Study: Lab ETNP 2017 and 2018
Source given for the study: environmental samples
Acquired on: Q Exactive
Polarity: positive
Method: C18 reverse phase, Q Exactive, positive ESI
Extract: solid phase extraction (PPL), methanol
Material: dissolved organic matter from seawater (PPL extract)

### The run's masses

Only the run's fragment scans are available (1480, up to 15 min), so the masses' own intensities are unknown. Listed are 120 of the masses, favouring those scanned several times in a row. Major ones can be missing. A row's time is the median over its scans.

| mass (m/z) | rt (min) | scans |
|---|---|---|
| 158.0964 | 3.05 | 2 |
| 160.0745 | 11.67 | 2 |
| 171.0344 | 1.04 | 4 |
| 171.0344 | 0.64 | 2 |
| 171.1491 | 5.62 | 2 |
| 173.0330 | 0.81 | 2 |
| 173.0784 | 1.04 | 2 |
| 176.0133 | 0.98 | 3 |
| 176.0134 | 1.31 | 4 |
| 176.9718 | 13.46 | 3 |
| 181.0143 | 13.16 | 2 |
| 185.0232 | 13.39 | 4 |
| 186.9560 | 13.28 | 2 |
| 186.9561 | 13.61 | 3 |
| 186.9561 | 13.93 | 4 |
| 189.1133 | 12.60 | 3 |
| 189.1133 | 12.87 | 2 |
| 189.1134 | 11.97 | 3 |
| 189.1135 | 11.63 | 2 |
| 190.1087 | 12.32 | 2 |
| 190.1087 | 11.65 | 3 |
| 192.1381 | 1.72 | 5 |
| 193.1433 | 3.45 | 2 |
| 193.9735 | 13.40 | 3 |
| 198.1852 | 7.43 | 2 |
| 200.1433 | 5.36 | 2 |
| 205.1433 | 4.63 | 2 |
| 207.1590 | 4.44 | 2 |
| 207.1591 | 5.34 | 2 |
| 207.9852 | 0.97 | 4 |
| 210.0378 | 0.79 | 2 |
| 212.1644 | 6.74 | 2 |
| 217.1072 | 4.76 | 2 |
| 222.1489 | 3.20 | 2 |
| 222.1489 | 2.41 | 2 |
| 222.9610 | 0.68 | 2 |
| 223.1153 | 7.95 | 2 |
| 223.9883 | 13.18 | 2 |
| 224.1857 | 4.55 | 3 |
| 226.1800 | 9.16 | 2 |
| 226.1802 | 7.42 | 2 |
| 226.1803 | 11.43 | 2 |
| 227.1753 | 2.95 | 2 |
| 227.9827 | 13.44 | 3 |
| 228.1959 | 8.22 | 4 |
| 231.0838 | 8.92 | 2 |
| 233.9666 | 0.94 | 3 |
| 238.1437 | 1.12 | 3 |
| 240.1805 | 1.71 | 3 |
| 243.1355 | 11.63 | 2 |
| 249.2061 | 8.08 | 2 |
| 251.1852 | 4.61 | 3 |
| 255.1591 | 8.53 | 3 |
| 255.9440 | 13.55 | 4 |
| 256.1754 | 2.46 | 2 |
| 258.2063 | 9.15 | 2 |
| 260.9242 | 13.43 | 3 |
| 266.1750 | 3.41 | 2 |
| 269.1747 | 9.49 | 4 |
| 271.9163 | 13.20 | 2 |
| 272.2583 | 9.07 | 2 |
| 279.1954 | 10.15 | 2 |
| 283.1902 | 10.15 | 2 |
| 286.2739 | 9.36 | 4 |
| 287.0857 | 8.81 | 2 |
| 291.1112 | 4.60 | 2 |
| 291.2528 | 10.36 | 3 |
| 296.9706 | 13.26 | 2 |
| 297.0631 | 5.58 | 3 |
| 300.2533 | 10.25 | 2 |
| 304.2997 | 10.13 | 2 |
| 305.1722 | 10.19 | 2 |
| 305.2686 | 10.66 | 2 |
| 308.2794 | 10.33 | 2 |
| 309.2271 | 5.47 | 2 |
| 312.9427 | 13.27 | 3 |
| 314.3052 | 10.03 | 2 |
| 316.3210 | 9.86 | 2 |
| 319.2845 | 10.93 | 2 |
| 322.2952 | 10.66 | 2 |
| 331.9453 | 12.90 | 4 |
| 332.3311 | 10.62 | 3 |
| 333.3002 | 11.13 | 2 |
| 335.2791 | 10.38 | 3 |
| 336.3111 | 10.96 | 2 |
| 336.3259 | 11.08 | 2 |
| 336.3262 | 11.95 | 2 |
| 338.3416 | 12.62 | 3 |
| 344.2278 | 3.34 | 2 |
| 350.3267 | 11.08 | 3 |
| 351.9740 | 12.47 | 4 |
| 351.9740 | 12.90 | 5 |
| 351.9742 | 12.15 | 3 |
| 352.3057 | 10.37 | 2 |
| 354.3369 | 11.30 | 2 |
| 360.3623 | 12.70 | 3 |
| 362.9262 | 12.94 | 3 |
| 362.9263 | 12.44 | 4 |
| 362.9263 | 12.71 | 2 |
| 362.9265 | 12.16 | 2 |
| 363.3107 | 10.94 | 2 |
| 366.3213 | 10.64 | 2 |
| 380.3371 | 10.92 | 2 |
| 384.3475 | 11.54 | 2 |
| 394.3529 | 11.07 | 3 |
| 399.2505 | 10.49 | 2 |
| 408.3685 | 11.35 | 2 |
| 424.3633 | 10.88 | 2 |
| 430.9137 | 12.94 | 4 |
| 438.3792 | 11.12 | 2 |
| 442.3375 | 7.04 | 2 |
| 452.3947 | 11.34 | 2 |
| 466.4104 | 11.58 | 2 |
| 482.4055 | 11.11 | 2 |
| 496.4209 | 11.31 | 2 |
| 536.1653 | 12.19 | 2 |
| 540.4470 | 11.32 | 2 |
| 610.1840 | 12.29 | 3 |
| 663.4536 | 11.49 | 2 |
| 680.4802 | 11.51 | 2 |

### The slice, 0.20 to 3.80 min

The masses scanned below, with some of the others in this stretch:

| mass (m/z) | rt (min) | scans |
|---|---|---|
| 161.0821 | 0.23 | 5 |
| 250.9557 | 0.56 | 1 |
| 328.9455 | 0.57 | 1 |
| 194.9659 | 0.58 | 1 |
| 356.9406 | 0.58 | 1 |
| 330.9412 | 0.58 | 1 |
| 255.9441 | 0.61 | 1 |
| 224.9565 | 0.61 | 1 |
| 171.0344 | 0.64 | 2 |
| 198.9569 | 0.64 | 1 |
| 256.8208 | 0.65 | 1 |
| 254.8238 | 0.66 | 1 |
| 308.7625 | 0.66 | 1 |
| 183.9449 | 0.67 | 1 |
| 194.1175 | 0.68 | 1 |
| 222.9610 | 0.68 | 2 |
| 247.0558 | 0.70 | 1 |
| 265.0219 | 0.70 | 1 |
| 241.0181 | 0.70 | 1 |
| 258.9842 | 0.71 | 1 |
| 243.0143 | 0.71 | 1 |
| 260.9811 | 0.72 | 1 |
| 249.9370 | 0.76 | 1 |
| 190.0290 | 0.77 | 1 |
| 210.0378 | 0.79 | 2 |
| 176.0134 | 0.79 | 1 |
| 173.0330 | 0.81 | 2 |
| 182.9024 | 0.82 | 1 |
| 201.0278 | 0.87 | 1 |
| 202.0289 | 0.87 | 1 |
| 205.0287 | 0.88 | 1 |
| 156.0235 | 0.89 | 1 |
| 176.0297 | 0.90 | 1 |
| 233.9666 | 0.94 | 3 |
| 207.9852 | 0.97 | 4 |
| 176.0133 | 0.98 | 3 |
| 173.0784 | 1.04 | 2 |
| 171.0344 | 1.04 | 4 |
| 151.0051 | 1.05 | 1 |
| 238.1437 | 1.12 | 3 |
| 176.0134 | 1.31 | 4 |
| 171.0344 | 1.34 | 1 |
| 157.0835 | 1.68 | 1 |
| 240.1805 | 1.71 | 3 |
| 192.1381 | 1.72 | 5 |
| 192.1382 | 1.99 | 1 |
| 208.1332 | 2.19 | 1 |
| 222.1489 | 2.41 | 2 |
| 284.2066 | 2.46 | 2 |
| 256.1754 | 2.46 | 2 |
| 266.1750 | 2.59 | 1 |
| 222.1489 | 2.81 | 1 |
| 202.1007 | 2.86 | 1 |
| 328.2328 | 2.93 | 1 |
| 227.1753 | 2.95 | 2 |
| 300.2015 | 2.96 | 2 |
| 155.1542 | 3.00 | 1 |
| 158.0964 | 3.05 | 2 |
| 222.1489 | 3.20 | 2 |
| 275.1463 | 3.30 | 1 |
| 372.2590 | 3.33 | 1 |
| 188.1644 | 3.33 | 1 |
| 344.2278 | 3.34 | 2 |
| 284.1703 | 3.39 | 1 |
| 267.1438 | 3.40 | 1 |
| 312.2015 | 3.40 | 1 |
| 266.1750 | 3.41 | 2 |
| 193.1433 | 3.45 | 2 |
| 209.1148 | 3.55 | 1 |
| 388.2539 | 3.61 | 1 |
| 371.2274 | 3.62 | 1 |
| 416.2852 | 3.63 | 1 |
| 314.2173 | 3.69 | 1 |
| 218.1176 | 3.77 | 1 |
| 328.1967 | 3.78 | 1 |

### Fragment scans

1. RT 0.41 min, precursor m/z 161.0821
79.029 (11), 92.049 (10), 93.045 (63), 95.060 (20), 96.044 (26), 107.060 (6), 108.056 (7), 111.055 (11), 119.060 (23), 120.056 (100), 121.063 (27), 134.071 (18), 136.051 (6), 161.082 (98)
The ion is C8H9N4+. Estimated probability 1.00.

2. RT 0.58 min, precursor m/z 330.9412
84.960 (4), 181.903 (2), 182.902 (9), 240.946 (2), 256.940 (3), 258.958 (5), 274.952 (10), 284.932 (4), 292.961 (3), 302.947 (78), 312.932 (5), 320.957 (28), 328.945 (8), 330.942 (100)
Likely inorganic or metal-containing ion. Estimated probability 0.80.

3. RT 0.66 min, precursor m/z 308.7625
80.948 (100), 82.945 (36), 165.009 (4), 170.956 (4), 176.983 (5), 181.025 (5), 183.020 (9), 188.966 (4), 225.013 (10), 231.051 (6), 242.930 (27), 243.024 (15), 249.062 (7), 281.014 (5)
Likely inorganic or metal-containing ion. Estimated probability 0.65.

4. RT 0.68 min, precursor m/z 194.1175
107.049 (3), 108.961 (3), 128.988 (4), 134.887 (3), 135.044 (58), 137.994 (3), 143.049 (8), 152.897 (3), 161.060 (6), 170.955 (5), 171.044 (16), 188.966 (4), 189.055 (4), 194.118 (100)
The ion is C11H16NO2+. Estimated probability 0.95.

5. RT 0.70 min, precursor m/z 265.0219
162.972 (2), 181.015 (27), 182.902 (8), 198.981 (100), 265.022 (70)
Likely inorganic or metal-containing ion. Estimated probability 0.80.

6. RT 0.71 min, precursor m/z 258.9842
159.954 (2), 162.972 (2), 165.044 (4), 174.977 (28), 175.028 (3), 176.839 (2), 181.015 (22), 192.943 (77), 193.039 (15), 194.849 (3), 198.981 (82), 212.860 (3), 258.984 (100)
Likely inorganic or metal-containing ion. Estimated probability 0.80.

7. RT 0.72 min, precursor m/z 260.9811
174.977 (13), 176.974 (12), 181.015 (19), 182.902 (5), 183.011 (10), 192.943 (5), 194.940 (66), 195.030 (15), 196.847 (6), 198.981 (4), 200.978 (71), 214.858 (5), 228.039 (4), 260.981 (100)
Likely inorganic or metal-containing ion. Estimated probability 0.80.

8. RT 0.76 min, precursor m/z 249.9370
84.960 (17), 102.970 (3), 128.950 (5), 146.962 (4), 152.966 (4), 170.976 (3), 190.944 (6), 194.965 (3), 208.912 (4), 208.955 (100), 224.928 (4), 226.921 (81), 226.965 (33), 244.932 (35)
Likely inorganic or metal-containing ion. Estimated probability 0.80.

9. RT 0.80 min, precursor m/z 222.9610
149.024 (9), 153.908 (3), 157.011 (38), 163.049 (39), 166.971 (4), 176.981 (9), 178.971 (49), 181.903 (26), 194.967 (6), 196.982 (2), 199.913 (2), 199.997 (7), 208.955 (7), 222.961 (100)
Likely inorganic or metal-containing ion. This scan alone may not settle the call. Estimated probability 0.76.

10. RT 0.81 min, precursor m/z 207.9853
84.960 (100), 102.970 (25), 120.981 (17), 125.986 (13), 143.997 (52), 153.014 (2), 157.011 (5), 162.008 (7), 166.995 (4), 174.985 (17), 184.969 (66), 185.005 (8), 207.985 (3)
Likely inorganic or metal-containing ion. Estimated probability 0.80.

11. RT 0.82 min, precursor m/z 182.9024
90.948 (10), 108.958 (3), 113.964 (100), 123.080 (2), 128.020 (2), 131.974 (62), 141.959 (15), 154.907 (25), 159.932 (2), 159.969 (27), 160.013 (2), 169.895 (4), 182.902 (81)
Likely inorganic or metal-containing ion. Estimated probability 0.80.

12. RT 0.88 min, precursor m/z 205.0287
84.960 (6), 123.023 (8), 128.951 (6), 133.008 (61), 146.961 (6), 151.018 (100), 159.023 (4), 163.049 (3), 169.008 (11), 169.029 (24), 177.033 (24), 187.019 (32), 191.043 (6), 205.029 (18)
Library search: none. No formula scored well. Losses from the precursor: H2O to 187.019, CO to 177.033, 2 H2O to 169.008.

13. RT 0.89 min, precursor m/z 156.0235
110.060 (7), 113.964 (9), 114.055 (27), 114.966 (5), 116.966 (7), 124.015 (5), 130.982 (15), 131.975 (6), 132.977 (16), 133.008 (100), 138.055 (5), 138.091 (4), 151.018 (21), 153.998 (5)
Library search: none. No formula scored well.

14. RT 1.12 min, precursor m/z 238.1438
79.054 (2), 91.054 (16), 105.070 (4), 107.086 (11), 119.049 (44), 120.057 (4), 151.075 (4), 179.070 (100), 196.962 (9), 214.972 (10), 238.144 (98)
The ion is C13H20NO3+. Estimated probability 1.00.

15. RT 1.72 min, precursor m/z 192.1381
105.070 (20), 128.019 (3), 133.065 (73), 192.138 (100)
The ion is C12H18NO+. Estimated probability 1.00.
Chance of each structure for C12H18NO [M]+: trimethyl-[2-(4-methylphenyl)-2-oxoethyl]azanium, Cc1ccc(C(=O)C[N+](C)(C)C)cc1: 29%; something else: 71%

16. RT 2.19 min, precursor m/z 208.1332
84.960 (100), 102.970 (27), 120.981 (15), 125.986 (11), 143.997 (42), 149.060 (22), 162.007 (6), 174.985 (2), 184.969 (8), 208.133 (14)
Tentative composition C12H18NO2+. Much of the strong signal is not assigned to this ion.

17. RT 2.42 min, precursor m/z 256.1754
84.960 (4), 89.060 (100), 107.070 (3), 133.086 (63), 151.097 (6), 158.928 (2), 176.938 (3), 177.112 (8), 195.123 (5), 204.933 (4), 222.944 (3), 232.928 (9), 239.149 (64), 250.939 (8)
Best structure, with high confidence: pentaethylene glycol, OCCOCCOCCOCCOCCO (C10H22O6, [M+NH4]+). Estimated probability 0.91.
Chance of each structure for C10H22O6 [M+NH4]+: pentaethylene glycol, OCCOCCOCCOCCOCCO: 91%; something else: 9%

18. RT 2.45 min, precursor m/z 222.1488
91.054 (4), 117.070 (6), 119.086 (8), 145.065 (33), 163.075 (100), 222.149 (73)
The ion is C13H20NO2+. Estimated probability 1.00.

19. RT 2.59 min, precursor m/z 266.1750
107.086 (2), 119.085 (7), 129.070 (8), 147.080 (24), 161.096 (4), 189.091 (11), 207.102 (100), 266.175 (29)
The ion is C15H24NO3+. Estimated probability 1.00.

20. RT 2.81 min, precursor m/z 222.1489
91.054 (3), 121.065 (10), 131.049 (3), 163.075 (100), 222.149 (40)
The ion is C13H20NO2+. Estimated probability 0.99.

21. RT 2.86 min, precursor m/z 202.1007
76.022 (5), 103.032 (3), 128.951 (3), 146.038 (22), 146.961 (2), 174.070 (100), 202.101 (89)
Ion C8H16N3OS+, likely [M+H]+ of C8H15N3OS; structure open. Estimated probability 0.82.
Chance of each structure for C8H15N3OS [M+H]+: CCN=c1sn(CC)c(=O)n1CC (in silico): 7%; CCn1c(=O)n(CC)n(CC)c1=S (in silico): 4%; something else: 89%

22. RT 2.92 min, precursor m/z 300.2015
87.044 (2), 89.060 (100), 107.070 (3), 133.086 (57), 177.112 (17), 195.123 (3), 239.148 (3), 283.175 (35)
Best structure, with high confidence: Hexaethylene glycol, OCCOCCOCCOCCOCCOCCO (C12H26O7, [M+NH4]+). Estimated probability 0.95.
Chance of each structure for C12H26O7 [M+NH4]+: Hexaethylene glycol, OCCOCCOCCOCCOCCOCCO: 95%; something else: 5%

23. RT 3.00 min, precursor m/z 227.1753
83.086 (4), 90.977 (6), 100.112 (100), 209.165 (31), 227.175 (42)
The ion is C12H23N2O2+. Estimated probability 1.00.

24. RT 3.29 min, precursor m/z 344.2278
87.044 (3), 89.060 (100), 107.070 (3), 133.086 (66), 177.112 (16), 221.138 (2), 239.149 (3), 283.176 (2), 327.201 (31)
Best structure, with high confidence: heptaethylene glycol, OCCOCCOCCOCCOCCOCCOCCO (C14H30O8, [M+NH4]+). Estimated probability 0.96.
Chance of each structure for C14H30O8 [M+NH4]+: heptaethylene glycol, OCCOCCOCCOCCOCCOCCOCCO: 96%; something else: 4%

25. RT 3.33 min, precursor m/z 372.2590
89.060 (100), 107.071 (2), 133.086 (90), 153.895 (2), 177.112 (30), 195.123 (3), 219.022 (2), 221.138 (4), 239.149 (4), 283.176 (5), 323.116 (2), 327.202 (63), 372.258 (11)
Ion C16H38NO8+, likely [M+NH4]+ of C16H34O8; structure open. Estimated probability 0.95.
Chance of each structure for C16H34O8 [M+NH4]+: CCOCCOCCOCCOCCOCCOCCOCCO: 20%; something else: 80%

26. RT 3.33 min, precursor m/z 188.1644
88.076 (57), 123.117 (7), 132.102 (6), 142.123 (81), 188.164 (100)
The ion is C10H22NO2+. Estimated probability 1.00.

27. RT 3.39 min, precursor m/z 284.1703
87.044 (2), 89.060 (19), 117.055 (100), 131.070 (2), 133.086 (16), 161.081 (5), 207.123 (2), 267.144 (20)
[M+NH4]+ of C11H22O7; best candidate, uncertain: COC(=O)COCCOCCOCCOCCO. Estimated probability 0.69.
Chance of each structure for C11H22O7 [M+NH4]+: COC(=O)COCCOCCOCCOCCO: 69%; something else: 31%

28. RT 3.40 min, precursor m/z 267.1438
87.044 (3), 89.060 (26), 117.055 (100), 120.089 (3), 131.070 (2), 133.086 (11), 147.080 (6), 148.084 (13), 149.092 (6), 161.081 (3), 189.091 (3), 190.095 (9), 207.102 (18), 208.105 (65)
Elutes with scan 27, and together they fit one molecule, C11H22O7, as [M+NH4]+ there and [M+H]+ here. That would make the ion C11H23O7+.

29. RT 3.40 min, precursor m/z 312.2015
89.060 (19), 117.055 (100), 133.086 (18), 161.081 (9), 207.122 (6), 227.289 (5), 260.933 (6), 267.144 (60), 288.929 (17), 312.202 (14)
Ion C13H30NO7+, likely [M+NH4]+ of C13H26O7; structure open. Estimated probability 0.90.
Chance of each structure for C13H26O7 [M+NH4]+: CCOCCOCCOCCOCCOCC(=O)OC: 8%; CCOC(=O)CCOCCOCCOCCOCCO: 7%; something else: 85%

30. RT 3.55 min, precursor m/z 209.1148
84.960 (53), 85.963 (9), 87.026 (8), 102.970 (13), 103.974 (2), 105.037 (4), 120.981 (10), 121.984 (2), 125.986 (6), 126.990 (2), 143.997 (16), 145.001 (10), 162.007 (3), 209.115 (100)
Tentative composition C10H18NaO3+. This spectrum alone may not be enough to confirm it.

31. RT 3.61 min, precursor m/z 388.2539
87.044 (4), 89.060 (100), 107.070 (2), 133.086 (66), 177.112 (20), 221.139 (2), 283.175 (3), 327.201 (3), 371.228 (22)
Best structure, with high confidence: Octaethylene glycol, OCCOCCOCCOCCOCCOCCOCCOCCO (C16H34O9, [M+NH4]+). Estimated probability 0.91.
Chance of each structure for C16H34O9 [M+NH4]+: Octaethylene glycol, OCCOCCOCCOCCOCCOCCOCCOCCO: 91%; something else: 9%

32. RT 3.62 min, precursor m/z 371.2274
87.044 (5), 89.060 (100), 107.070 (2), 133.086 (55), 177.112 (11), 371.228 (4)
Comes out with scan 31, and the two masses fit one molecule, C16H34O9, as [M+NH4]+ there and [M+H]+ here. The ion is then C16H35O9+.

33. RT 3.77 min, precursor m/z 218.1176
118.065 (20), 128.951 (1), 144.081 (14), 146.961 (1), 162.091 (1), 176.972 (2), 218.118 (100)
Ion C13H16NO2+, likely [M+H]+ of C13H15NO2; structure open. Estimated probability 0.77.

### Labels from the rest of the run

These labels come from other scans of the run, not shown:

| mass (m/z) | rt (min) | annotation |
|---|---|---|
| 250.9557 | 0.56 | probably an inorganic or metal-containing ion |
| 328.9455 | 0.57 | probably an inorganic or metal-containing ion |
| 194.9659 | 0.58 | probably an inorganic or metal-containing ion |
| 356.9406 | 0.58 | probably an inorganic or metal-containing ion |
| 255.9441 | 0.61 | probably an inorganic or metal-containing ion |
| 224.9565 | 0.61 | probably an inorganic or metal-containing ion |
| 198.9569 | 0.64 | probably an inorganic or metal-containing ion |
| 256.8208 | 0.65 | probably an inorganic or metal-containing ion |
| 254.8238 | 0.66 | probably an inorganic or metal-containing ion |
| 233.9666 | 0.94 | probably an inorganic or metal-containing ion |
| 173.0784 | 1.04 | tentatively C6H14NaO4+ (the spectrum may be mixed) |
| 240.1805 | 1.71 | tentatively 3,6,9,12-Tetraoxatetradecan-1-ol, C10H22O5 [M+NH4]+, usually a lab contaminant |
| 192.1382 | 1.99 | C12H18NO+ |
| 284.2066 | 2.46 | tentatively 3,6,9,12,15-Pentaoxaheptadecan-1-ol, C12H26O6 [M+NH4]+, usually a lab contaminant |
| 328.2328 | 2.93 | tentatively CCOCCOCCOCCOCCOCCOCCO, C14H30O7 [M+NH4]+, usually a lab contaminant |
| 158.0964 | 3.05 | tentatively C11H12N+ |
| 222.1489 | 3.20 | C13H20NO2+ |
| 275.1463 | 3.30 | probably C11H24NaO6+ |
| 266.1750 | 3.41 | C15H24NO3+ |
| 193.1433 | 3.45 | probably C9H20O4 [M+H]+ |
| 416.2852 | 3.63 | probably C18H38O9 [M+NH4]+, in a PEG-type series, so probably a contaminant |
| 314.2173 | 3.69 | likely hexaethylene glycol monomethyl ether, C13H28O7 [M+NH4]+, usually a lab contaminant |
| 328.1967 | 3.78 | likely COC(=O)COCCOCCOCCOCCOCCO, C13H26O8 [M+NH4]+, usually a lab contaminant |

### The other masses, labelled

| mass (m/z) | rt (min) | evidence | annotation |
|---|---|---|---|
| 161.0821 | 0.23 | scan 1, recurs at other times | C8H9N4+ (perhaps background, or a peak's tail) |
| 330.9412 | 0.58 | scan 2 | probably an inorganic or metal-containing ion |
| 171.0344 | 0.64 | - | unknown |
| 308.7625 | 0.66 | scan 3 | probably an inorganic or metal-containing ion |
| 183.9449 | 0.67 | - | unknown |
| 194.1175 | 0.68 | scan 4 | C11H16NO2+ |
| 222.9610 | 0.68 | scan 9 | probably an inorganic or metal-containing ion |
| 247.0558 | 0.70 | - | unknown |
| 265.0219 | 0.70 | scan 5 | probably an inorganic or metal-containing ion |
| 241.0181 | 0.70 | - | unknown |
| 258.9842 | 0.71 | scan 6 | probably an inorganic or metal-containing ion |
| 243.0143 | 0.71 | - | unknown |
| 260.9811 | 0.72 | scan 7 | probably an inorganic or metal-containing ion |
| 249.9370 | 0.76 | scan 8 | probably an inorganic or metal-containing ion |
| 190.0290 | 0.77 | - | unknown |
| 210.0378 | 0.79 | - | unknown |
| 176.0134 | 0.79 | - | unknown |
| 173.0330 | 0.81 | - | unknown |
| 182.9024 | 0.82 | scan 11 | probably an inorganic or metal-containing ion |
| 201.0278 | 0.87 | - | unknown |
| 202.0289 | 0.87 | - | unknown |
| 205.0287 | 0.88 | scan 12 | unknown |
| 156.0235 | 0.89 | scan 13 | unknown |
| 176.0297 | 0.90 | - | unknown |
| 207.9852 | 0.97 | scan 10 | probably an inorganic or metal-containing ion |
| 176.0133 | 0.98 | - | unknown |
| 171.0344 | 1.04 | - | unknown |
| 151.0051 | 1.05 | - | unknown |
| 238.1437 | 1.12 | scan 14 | C13H20NO3+ |
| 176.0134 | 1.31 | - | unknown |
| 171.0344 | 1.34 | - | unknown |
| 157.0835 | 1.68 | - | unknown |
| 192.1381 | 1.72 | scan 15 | C12H18NO+ |
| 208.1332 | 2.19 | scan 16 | tentatively C12H18NO2+ (the spectrum may be mixed) |
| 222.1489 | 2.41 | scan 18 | C13H20NO2+ |
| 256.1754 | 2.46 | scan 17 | pentaethylene glycol, C10H22O6 [M+NH4]+, usually a lab contaminant |
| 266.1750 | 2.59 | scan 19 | C15H24NO3+ |
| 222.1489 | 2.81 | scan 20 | C13H20NO2+ |
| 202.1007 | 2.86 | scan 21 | probably C8H15N3OS [M+H]+ |
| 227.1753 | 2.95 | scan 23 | C12H23N2O2+ |
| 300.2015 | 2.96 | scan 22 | Hexaethylene glycol, C12H26O7 [M+NH4]+, usually a lab contaminant |
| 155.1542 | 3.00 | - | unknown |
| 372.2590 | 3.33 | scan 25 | probably C16H34O8 [M+NH4]+, in a PEG-type series, so probably a contaminant |
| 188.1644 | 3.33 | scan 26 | C10H22NO2+ |
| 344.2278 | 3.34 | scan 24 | heptaethylene glycol, C14H30O8 [M+NH4]+, usually a lab contaminant |
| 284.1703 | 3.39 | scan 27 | tentatively COC(=O)COCCOCCOCCOCCO, C11H22O7 [M+NH4]+, usually a lab contaminant |
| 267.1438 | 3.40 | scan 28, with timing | probably [M+H]+ of the molecule that gives 284.1703 (tentatively COC(=O)COCCOCCOCCOCCO), usually a lab contaminant |
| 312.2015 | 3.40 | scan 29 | probably C13H26O7 [M+NH4]+ |
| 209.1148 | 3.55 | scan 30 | tentatively C10H18NaO3+ |
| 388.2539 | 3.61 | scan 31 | Octaethylene glycol, C16H34O9 [M+NH4]+, usually a lab contaminant |
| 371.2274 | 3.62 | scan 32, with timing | probably [M+H]+ of the molecule that gives 388.2539 (Octaethylene glycol), usually a lab contaminant |
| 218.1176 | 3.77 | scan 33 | probably C13H15NO2 [M+H]+ |

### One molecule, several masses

- At 3.39 min, 2 masses probably come from one molecule, tentatively COC(=O)COCCOCCOCCOCCO (C11H22O7), usually a lab contaminant: 284.1703 [M+NH4]+ and 267.1438 [M+H]+.
- At 3.61 min, 2 masses probably come from one molecule, Octaethylene glycol (C16H34O9), usually a lab contaminant: 388.2539 [M+NH4]+ and 371.2274 [M+H]+.